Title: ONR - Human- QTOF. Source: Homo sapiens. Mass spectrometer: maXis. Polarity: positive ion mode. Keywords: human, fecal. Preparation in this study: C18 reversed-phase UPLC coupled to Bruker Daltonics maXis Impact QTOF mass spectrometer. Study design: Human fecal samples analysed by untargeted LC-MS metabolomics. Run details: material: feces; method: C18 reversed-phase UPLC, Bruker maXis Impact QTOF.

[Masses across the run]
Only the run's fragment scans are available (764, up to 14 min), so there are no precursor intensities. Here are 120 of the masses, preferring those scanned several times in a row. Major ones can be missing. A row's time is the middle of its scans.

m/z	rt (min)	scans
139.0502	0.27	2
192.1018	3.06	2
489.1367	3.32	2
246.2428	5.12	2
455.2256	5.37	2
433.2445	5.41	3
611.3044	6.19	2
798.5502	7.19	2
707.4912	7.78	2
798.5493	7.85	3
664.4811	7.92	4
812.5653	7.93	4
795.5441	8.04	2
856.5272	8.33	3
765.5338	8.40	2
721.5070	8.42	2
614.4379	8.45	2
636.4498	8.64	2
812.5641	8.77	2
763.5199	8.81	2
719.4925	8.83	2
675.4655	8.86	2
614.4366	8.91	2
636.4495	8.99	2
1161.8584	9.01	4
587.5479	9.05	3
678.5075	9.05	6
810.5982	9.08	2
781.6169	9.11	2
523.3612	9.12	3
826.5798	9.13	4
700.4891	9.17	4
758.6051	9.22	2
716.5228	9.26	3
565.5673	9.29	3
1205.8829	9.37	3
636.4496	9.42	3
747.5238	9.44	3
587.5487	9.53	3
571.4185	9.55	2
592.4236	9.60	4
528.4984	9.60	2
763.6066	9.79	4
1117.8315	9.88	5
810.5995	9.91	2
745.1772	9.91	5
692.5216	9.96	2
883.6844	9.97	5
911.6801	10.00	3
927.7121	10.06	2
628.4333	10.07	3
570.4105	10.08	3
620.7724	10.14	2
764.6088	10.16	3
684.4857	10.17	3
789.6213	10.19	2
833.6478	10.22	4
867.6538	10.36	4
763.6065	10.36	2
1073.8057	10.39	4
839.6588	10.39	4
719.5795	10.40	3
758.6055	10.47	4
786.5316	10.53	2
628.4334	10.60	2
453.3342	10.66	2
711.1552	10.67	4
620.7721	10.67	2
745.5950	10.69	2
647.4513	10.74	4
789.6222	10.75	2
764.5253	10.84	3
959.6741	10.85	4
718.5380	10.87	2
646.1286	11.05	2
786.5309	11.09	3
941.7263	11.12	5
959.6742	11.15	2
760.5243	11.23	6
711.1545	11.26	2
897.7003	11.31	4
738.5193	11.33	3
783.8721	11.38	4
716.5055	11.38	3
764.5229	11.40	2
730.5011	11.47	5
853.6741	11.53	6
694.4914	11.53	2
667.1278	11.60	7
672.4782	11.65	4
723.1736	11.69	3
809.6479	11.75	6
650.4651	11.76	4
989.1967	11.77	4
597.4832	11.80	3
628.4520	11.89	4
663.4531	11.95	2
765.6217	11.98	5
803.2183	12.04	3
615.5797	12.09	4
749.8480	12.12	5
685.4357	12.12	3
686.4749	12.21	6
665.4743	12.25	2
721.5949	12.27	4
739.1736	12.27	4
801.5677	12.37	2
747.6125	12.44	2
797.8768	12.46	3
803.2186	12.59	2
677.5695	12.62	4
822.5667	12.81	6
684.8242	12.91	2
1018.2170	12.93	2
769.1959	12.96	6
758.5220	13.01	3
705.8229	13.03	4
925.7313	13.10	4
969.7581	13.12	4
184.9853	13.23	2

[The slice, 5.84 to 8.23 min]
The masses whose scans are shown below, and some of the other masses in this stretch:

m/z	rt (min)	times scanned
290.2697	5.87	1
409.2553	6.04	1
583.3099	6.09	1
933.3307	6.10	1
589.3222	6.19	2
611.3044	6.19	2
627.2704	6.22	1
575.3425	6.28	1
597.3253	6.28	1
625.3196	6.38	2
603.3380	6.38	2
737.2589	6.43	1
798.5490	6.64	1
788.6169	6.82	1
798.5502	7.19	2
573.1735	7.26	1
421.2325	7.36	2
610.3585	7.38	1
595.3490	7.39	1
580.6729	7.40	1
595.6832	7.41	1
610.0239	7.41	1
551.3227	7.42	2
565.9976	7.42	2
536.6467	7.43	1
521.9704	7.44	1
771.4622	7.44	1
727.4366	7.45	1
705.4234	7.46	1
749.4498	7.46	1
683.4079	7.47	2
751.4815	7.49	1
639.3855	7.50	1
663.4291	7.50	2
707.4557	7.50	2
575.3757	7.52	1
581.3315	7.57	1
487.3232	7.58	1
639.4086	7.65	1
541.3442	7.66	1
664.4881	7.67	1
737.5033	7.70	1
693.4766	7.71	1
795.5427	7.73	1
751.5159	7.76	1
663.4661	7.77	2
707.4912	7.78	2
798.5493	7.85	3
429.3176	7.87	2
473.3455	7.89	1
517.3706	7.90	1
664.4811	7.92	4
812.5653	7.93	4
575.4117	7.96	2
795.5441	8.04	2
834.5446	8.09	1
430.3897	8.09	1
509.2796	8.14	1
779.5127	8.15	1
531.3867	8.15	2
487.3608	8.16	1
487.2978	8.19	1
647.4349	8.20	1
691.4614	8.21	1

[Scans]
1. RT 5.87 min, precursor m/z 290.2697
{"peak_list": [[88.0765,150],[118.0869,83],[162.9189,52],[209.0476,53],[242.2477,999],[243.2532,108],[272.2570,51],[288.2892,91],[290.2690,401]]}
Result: Ion formula probably C16H36NO3+. Confidence 0.50.
Ranked candidates for C16H36NO3 [M]+: 0.43 dodecyl-hydroxy-bis(2-hydroxyethyl)azanium, CCCCCCCCCCCC[N+](O)(CCO)CCO | 0.57 not listed
Fragment ions: 290.2690: precursor | 272.2570: C16H34NO2+ (loss of H2O) | 242.2477: C15H32NO+ (loss of CH4O2) | 118.0869: C5H12NO2+ | 88.0765: C4H10NO+

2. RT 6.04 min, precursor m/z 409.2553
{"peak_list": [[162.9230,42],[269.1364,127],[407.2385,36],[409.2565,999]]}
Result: Ion formula probably C23H37O6+. This scan alone may not settle the call.

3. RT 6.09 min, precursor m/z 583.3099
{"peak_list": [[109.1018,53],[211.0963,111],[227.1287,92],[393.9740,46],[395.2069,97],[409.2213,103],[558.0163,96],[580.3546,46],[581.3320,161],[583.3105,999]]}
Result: Ion formula probably C28H48NaO11+. This ion alone may not settle the call. Confidence 0.75.
Fragment ions: 583.3105: precursor | 227.1287: C12H19O4+ | 211.0963: C11H15O4+ | 109.1018: C8H13+

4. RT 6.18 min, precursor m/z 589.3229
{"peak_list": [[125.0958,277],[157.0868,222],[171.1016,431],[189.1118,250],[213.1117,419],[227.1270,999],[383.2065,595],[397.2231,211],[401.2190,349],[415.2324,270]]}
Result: Ion formula probably C29H49O12+.
Fragment ions: 415.2324: C21H35O8+ | 401.2190: C20H33O8+ | 397.2231: C21H33O7+ | 383.2065: C20H31O7+ | 227.1270: C12H19O4+ | 213.1117: C11H17O4+ | 189.1118: C9H17O4+ | 171.1016: C9H15O3+ | 157.0868: C8H13O3+ | 125.0958: C8H13O+

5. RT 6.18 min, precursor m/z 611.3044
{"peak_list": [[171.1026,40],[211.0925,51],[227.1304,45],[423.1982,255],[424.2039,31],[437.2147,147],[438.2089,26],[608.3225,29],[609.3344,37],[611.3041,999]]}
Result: Ion formula probably C29H48NaO12+.
Fragment ions: 611.3041: precursor | 423.1982: C20H32NaO8+ | 171.1026: C9H15O3+

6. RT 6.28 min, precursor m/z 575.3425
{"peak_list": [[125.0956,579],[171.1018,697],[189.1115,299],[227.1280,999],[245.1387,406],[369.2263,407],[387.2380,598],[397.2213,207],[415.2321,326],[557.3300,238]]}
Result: Ion formula probably C29H51O11+.
Fragment ions: 557.3300: C29H49O10+ (loss of H2O) | 415.2321: C21H35O8+ | 397.2213: C21H33O7+ | 387.2380: C20H35O7+ | 369.2263: C20H33O6+ | 245.1387: C12H21O5+ | 227.1280: C12H19O4+ | 189.1115: C9H17O4+ | 171.1018: C9H15O3+ | 125.0956: C8H13O+

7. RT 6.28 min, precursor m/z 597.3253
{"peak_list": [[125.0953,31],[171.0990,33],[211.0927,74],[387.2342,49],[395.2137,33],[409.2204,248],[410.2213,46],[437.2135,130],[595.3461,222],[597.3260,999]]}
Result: Ion formula probably C29H50NaO11+.
Fragment ions: 597.3260: precursor | 437.2135: C21H34NaO8+ | 387.2342: C18H36NaO7+ | 211.0927: C9H16NaO4+ | 171.0990: C7H16NaO3+ | 125.0953: C8H13O+

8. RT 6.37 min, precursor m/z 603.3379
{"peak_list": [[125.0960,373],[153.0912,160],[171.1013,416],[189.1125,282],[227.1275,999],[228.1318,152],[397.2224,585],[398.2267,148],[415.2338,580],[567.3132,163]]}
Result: Ion formula probably C30H51O12+.
Fragment ions: 567.3132: C30H47O10+ (loss of 2 H2O) | 415.2338: C21H35O8+ | 397.2224: C21H33O7+ | 227.1275: C12H19O4+ | 189.1125: C9H17O4+ | 171.1013: C9H15O3+ | 153.0912: C9H13O2+ | 125.0960: C8H13O+

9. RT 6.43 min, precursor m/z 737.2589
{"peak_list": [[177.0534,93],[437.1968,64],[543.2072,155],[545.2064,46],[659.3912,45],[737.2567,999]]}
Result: Ion formula probably C40H42NaO12+. Confidence 0.81.

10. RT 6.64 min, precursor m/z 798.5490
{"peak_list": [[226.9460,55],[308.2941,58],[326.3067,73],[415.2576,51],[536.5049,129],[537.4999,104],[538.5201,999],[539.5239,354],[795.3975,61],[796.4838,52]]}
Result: Ion C40H81NO12P+, likely [M+H]+ of C40H80NO12P; structure open. Confidence 0.95. Likely class: Sphingolipids.
Fragment ions: 538.5201: C34H68NO3+ | 537.4999: C38H65O+ | 536.5049: C34H66NO3+ | 326.3067: C20H40NO2+ | 308.2941: C20H38NO+

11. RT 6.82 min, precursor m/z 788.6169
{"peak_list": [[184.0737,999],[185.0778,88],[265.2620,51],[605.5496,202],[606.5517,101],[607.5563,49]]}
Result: Fragments are those of a phosphatidylcholine. Mass fits PC 36:1, C44H86NO8P, as [M+H]+.
Fragment ions: 605.5496: C39H73O4+ | 184.0737: C5H15NO4P+

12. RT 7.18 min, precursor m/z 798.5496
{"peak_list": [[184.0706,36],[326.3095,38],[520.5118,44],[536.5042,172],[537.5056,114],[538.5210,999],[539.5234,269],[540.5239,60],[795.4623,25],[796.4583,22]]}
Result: Ion C40H81NO12P+, likely [M+H]+ of C40H80NO12P; structure open. Confidence 0.96.
Fragment ions: 538.5210: C34H68NO3+ | 537.5056: C38H65O+ | 536.5042: C34H66NO3+ | 520.5118: C34H66NO2+

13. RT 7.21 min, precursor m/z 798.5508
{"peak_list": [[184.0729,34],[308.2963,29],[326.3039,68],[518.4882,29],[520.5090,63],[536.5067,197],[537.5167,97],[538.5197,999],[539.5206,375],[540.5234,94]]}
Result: Ion C40H81NO12P+, likely [M+H]+ of C40H80NO12P; structure open. Confidence 0.96.
Fragment ions: 538.5197: C34H68NO3+ | 536.5067: C34H66NO3+ | 520.5090: C34H66NO2+ | 326.3039: C20H40NO2+

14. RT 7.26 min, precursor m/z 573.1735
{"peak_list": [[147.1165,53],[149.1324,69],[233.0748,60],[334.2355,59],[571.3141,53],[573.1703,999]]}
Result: Ion formula probably C30H30NaO10+. This scan alone may not settle the call.

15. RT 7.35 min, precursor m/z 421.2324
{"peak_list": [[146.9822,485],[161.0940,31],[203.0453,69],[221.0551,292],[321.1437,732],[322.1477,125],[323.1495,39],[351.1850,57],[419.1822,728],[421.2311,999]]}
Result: Ion C18H39NaO7P+, likely [M+Na]+ of C18H39O7P; structure open. Confidence 0.94. Likely class: Organic phosphoric acids and derivatives.
Ranked candidates for C18H39O7P [M+Na]+: 0.16 Tri(butoxyethyl)phosphate, CCCCOCCOP(=O)(OCCOCCCC)OCCOCCCC | 0.84 not listed
Fragment ions: 421.2311: precursor | 321.1437: C12H27NaO6P+ | 221.0551: C6H15NaO5P+ | 146.9822: C2H5NaO4P+

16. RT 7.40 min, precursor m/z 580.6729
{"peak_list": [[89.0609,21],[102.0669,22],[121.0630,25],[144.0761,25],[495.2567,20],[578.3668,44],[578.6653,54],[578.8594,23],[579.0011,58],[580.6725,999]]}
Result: Small ions: 144.0761 C5H10N3O2+, 89.0609 C4H9O2+. Commonly read as 89.0609 (polyethylene glycol unit), though other structures fit.

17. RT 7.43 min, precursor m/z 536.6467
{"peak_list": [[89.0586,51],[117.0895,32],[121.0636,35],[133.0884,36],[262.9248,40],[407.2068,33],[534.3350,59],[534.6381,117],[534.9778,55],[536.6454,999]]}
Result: Likely inorganic or metal-containing ion. This scan alone may not settle the call. Confidence 0.78.

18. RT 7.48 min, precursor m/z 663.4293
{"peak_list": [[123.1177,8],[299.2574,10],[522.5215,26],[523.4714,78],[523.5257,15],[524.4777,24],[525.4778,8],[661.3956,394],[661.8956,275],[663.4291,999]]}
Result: The ion is C32H64NaO12+. This ion alone may not settle the call.

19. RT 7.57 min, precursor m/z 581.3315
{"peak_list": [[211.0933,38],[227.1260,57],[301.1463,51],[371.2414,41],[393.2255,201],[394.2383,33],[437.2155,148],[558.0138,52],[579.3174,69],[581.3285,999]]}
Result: Ion formula probably C29H50NaO10+.
Fragment ions: 581.3285: precursor | 437.2155: C21H34NaO8+ | 394.2383: C22H34O6+• | 227.1260: C10H20NaO4+ | 211.0933: C9H16NaO4+

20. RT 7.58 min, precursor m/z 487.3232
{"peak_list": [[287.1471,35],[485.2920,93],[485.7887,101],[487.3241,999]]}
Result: Ion formula probably C24H48NaO8+. This ion alone may not settle the call.

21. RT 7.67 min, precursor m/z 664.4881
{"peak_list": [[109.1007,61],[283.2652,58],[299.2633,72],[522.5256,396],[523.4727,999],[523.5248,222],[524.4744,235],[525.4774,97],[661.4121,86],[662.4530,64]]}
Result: [M+H]+ of PE 30:0, C35H70NO8P (rule-based lipid annotation).
Fragment ions: 523.4727: C33H63O4+ | 522.5256: C34H68NO2+ | 283.2652: C18H35O2+ | 109.1007: C8H13+

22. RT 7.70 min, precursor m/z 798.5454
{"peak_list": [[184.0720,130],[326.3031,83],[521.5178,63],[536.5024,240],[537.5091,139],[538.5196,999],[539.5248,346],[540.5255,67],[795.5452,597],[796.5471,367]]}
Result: Tentatively the lipid PI-Cer 34:0;O3 (C40H80NO12P, [M+H]+). This scan alone may not settle the call. Confidence 0.63.
Fragment ions: 538.5196: C34H68NO3+ | 536.5024: C34H66NO3+ | 326.3031: C20H40NO2+ | 184.0720: C5H15NO4P+

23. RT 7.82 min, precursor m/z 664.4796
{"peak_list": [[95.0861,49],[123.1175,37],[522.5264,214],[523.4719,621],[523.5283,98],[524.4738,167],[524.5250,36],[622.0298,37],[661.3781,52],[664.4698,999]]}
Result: Small ions: 123.1175 C9H15+, 95.0861 C7H11+.

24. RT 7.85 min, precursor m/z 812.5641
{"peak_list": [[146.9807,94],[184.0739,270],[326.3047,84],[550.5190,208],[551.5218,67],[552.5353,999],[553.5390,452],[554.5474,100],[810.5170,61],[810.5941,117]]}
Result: Ion C41H83NO12P+, likely [M+H]+ of C41H82NO12P; structure open. Confidence 0.81.
Fragment ions: 554.5474: C35H72NO3+ | 552.5353: C35H70NO3+ | 550.5190: C35H68NO3+ | 326.3047: C20H40NO2+ | 184.0739: C5H15NO4P+

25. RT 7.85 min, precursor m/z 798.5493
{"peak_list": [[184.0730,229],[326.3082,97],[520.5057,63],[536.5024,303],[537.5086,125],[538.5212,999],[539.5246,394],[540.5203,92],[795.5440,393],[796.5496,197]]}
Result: Ion C40H81NO12P+, likely [M+H]+ of C40H80NO12P; structure open. Confidence 0.93.
Fragment ions: 538.5212: C34H68NO3+ | 536.5024: C34H66NO3+ | 520.5057: C34H66NO2+ | 326.3082: C20H40NO2+ | 184.0730: C5H15NO4P+

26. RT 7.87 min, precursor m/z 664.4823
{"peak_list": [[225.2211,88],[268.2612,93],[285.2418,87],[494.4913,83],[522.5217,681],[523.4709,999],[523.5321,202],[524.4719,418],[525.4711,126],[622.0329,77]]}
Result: Formula candidates: C35H70NO8S+, score 0.38.

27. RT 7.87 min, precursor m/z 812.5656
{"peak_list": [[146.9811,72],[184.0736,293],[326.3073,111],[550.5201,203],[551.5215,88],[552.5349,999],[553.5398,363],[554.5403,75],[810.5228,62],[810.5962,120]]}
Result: Ion C41H83NO12P+, likely [M+H]+ of C41H82NO12P; structure open. Confidence 0.80.
Fragment ions: 552.5349: C35H70NO3+ | 550.5201: C35H68NO3+ | 326.3073: C20H40NO2+ | 184.0736: C5H15NO4P+

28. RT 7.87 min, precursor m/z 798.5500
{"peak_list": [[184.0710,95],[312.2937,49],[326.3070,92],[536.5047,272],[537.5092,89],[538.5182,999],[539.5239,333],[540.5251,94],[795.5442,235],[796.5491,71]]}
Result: Ion C40H81NO12P+, likely [M+H]+ of C40H80NO12P; structure open. Confidence 0.94. Likely class: Sphingolipids.
Fragment ions: 538.5182: C34H68NO3+ | 536.5047: C34H66NO3+ | 326.3070: C20H40NO2+

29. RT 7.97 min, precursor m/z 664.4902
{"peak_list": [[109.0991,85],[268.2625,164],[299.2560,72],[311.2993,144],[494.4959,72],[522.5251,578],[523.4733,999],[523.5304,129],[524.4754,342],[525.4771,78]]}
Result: phosphatidylethanolamine; PE 30:0; C35H70NO8P; [M+H]+.
Fragment ions: 523.4733: C33H63O4+ | 522.5251: C34H68NO2+ | 494.4959: C32H64NO2+ | 299.2560: C18H35O3+ | 268.2625: C17H34NO+

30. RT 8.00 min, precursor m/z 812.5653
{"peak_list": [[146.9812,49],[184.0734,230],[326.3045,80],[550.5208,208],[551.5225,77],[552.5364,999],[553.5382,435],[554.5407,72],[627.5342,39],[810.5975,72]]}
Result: Ion C41H83NO12P+, likely [M+H]+ of C41H82NO12P; structure open. Confidence 0.81.
Fragment ions: 552.5364: C35H70NO3+ | 550.5208: C35H68NO3+ | 326.3045: C20H40NO2+ | 184.0734: C5H15NO4P+

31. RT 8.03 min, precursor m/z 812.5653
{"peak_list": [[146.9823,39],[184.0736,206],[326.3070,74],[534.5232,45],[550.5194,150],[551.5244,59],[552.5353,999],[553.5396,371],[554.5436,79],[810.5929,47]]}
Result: Ion C41H83NO12P+, likely [M+H]+ of C41H82NO12P; structure open. Confidence 0.82.
Fragment ions: 552.5353: C35H70NO3+ | 550.5194: C35H68NO3+ | 534.5232: C35H68NO2+ | 326.3070: C20H40NO2+ | 184.0736: C5H15NO4P+

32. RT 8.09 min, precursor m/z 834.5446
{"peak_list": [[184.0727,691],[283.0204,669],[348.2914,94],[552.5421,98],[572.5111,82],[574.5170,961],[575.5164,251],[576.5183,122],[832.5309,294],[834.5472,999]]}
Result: Probably PI-Cer 35:0;O3, C41H82NO12P, as [M+Na]+. This ion alone may not settle the call. Confidence 0.76.
Fragment ions: 834.5472: precursor | 348.2914: C22H38NO2+

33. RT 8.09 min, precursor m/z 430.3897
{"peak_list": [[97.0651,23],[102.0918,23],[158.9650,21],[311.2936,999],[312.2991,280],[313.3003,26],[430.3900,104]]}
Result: [M]+ of C25H52NO4; a weak lead is bis(2-hydroxyethyl)-methyl-(2-octadecanoyloxyethyl)azanium, CCCCCCCCCCCCCCCCCC(=O)OCC[N+](C)(CCO)CCO or something close to it. Confidence 0.62.
Fragment ions: 430.3900: precursor | 311.2936: C20H39O2+

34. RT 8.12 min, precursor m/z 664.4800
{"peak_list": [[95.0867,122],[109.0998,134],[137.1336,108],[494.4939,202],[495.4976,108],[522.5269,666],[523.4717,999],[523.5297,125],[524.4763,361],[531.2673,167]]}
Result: Small ions: 137.1336 C10H17+, 95.0867 C7H11+.

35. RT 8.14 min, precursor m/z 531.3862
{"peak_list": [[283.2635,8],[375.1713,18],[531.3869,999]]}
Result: The ion is C27H56NaO8+. This ion alone may not settle the call.

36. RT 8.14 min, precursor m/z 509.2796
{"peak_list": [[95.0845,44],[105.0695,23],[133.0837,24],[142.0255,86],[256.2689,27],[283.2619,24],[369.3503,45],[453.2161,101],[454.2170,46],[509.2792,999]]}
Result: The ion is C29H43NaO4P+. This ion alone may not settle the call.

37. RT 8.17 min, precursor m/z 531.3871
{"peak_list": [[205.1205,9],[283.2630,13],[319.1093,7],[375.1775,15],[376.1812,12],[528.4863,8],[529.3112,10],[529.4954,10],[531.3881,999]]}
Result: The ion is C27H56NaO8+. This ion alone may not settle the call.

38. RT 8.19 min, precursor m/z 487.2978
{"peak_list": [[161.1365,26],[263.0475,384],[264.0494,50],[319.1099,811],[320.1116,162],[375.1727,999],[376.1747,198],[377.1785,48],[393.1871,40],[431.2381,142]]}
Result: [M+H]+ of C29H43O4P; best candidate, uncertain: CC(C)(C)c1cc2c(c(C(C)(C)C)c1)OP(=O)(O)Oc1c(cc(C(C)(C)C)cc1C(C)(C)C)C2. Confidence 0.53. Likely class: Organic phosphoric acids and derivatives.
Ranked candidates for C29H43O4P [M+H]+: 0.53 CC(C)(C)c1cc2c(c(C(C)(C)C)c1)OP(=O)(O)Oc1c(cc(C(C)(C)C)cc1C(C)(C)C)C2 | 0.04 CC(C)(C)c1ccc2c(C(C)(C)C)c1Cc1c(C(C)(C)C)ccc(c1C(C)(C)C)OP(=O)(O)O2 | 0.04 COP1(=O)Oc2c(cc(C(C)(C)C)cc2C(C)(C)C)-c2cc(C(C)(C)C)cc(C(C)(C)C)c2O1 | 0.04 CC(C)(C)c1cc2c(c(C(C)(C)C)c1)Cc1c(cc(C(C)(C)C)cc1C(C)(C)C)OP(=O)(O)O2 | 0.35 not listed
Fragment ions: 431.2381: C25H36O4P+ (loss of C4H8) | 375.1727: C21H28O4P+ | 319.1099: C17H20O4P+

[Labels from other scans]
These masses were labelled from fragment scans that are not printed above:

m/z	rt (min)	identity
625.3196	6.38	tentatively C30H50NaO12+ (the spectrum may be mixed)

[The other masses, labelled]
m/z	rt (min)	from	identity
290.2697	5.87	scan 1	tentatively C16H36NO3+
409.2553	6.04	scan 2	tentatively C23H37O6+
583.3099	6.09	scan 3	tentatively C28H48NaO11+
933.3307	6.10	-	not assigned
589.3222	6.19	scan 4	tentatively C29H49O12+
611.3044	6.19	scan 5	tentatively C29H48NaO12+
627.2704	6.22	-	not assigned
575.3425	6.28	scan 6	tentatively C29H51O11+
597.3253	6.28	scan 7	tentatively C29H50NaO11+
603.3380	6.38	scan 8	tentatively C30H51O12+
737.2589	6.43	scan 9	tentatively C40H42NaO12+
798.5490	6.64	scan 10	probably C40H80NO12P [M+H]+
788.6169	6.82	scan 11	PC 36:1, C44H86NO8P [M+H]+
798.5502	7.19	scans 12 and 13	probably C40H80NO12P [M+H]+
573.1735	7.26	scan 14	tentatively C30H30NaO10+
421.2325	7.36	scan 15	probably C18H39O7P [M+Na]+
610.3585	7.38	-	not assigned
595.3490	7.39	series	probably a PEG-type polymer or detergent, in a series with steps of C2H4O
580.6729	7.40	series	probably a PEG-type polymer or detergent, in a series with steps of C2H4O
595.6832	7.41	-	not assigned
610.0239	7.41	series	probably a PEG-type polymer or detergent, in a series with steps of C2H4O
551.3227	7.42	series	probably a PEG-type polymer or detergent, in a series with steps of C2H4O
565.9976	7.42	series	probably a PEG-type polymer or detergent, in a series with steps of C2H4O
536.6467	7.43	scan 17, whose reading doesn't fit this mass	probably a PEG-type polymer or detergent, in a series with steps of C2H4O
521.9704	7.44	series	probably a PEG-type polymer or detergent, in a series with steps of C2H4O
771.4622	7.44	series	probably a PEG-type polymer or detergent, in a series with steps of C2H4O
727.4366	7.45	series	probably a PEG-type polymer or detergent, in a series with steps of C2H4O
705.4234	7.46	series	probably a PEG-type polymer or detergent, in a series with steps of C2H4O
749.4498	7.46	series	probably a PEG-type polymer or detergent, in a series with steps of C2H4O
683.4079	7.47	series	probably a PEG-type polymer or detergent, in a series with steps of C2H4O
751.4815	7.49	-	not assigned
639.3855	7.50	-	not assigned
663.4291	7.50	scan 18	probably C32H64NaO12+
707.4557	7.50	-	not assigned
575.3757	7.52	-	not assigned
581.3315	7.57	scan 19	tentatively C29H50NaO10+
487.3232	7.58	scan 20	tentatively C24H48NaO8+
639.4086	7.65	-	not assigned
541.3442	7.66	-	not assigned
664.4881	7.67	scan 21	PE 30:0, C35H70NO8P [M+H]+
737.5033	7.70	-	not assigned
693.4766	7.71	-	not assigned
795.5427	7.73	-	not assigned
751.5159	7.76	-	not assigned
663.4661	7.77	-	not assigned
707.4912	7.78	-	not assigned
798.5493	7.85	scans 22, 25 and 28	tentatively PI-Cer 34:0;O3, C40H80NO12P [M+H]+
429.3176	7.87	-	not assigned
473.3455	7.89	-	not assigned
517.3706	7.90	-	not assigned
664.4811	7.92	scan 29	PE 30:0, C35H70NO8P [M+H]+
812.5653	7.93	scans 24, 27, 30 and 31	probably C41H82NO12P [M+H]+
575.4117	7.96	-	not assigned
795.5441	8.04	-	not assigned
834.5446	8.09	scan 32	likely PI-Cer 35:0;O3, C41H82NO12P [M+Na]+
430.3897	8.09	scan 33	tentatively bis(2-hydroxyethyl)-methyl-(2-octadecanoyloxyethyl)azanium or an isomer, C25H52NO4 [M]+, usually a lab contaminant
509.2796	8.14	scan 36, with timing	probably [M+Na]+ of the molecule that gives 487.2978 (C29H43O4P), usually a lab contaminant
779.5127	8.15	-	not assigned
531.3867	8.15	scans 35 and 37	probably C27H56NaO8+
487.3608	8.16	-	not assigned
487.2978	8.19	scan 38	tentatively CC(C)(C)c1cc2c(c(C(C)(C)C)c1)OP(=O)(O)Oc1c(cc(C(C)(C)C)cc1C(C)(C)C)C2, C29H43O4P [M+H]+, usually a lab contaminant
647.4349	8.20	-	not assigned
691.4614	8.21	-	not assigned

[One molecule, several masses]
- At 8.19 min, 2 masses probably come from one molecule, tentatively CC(C)(C)c1cc2c(c(C(C)(C)C)c1)OP(=O)(O)Oc1c(cc(C(C)(C)C)cc1C(C)(C)C)C2 (C29H43O4P), usually a lab contaminant: 487.2978 [M+H]+ and 509.2796 [M+Na]+.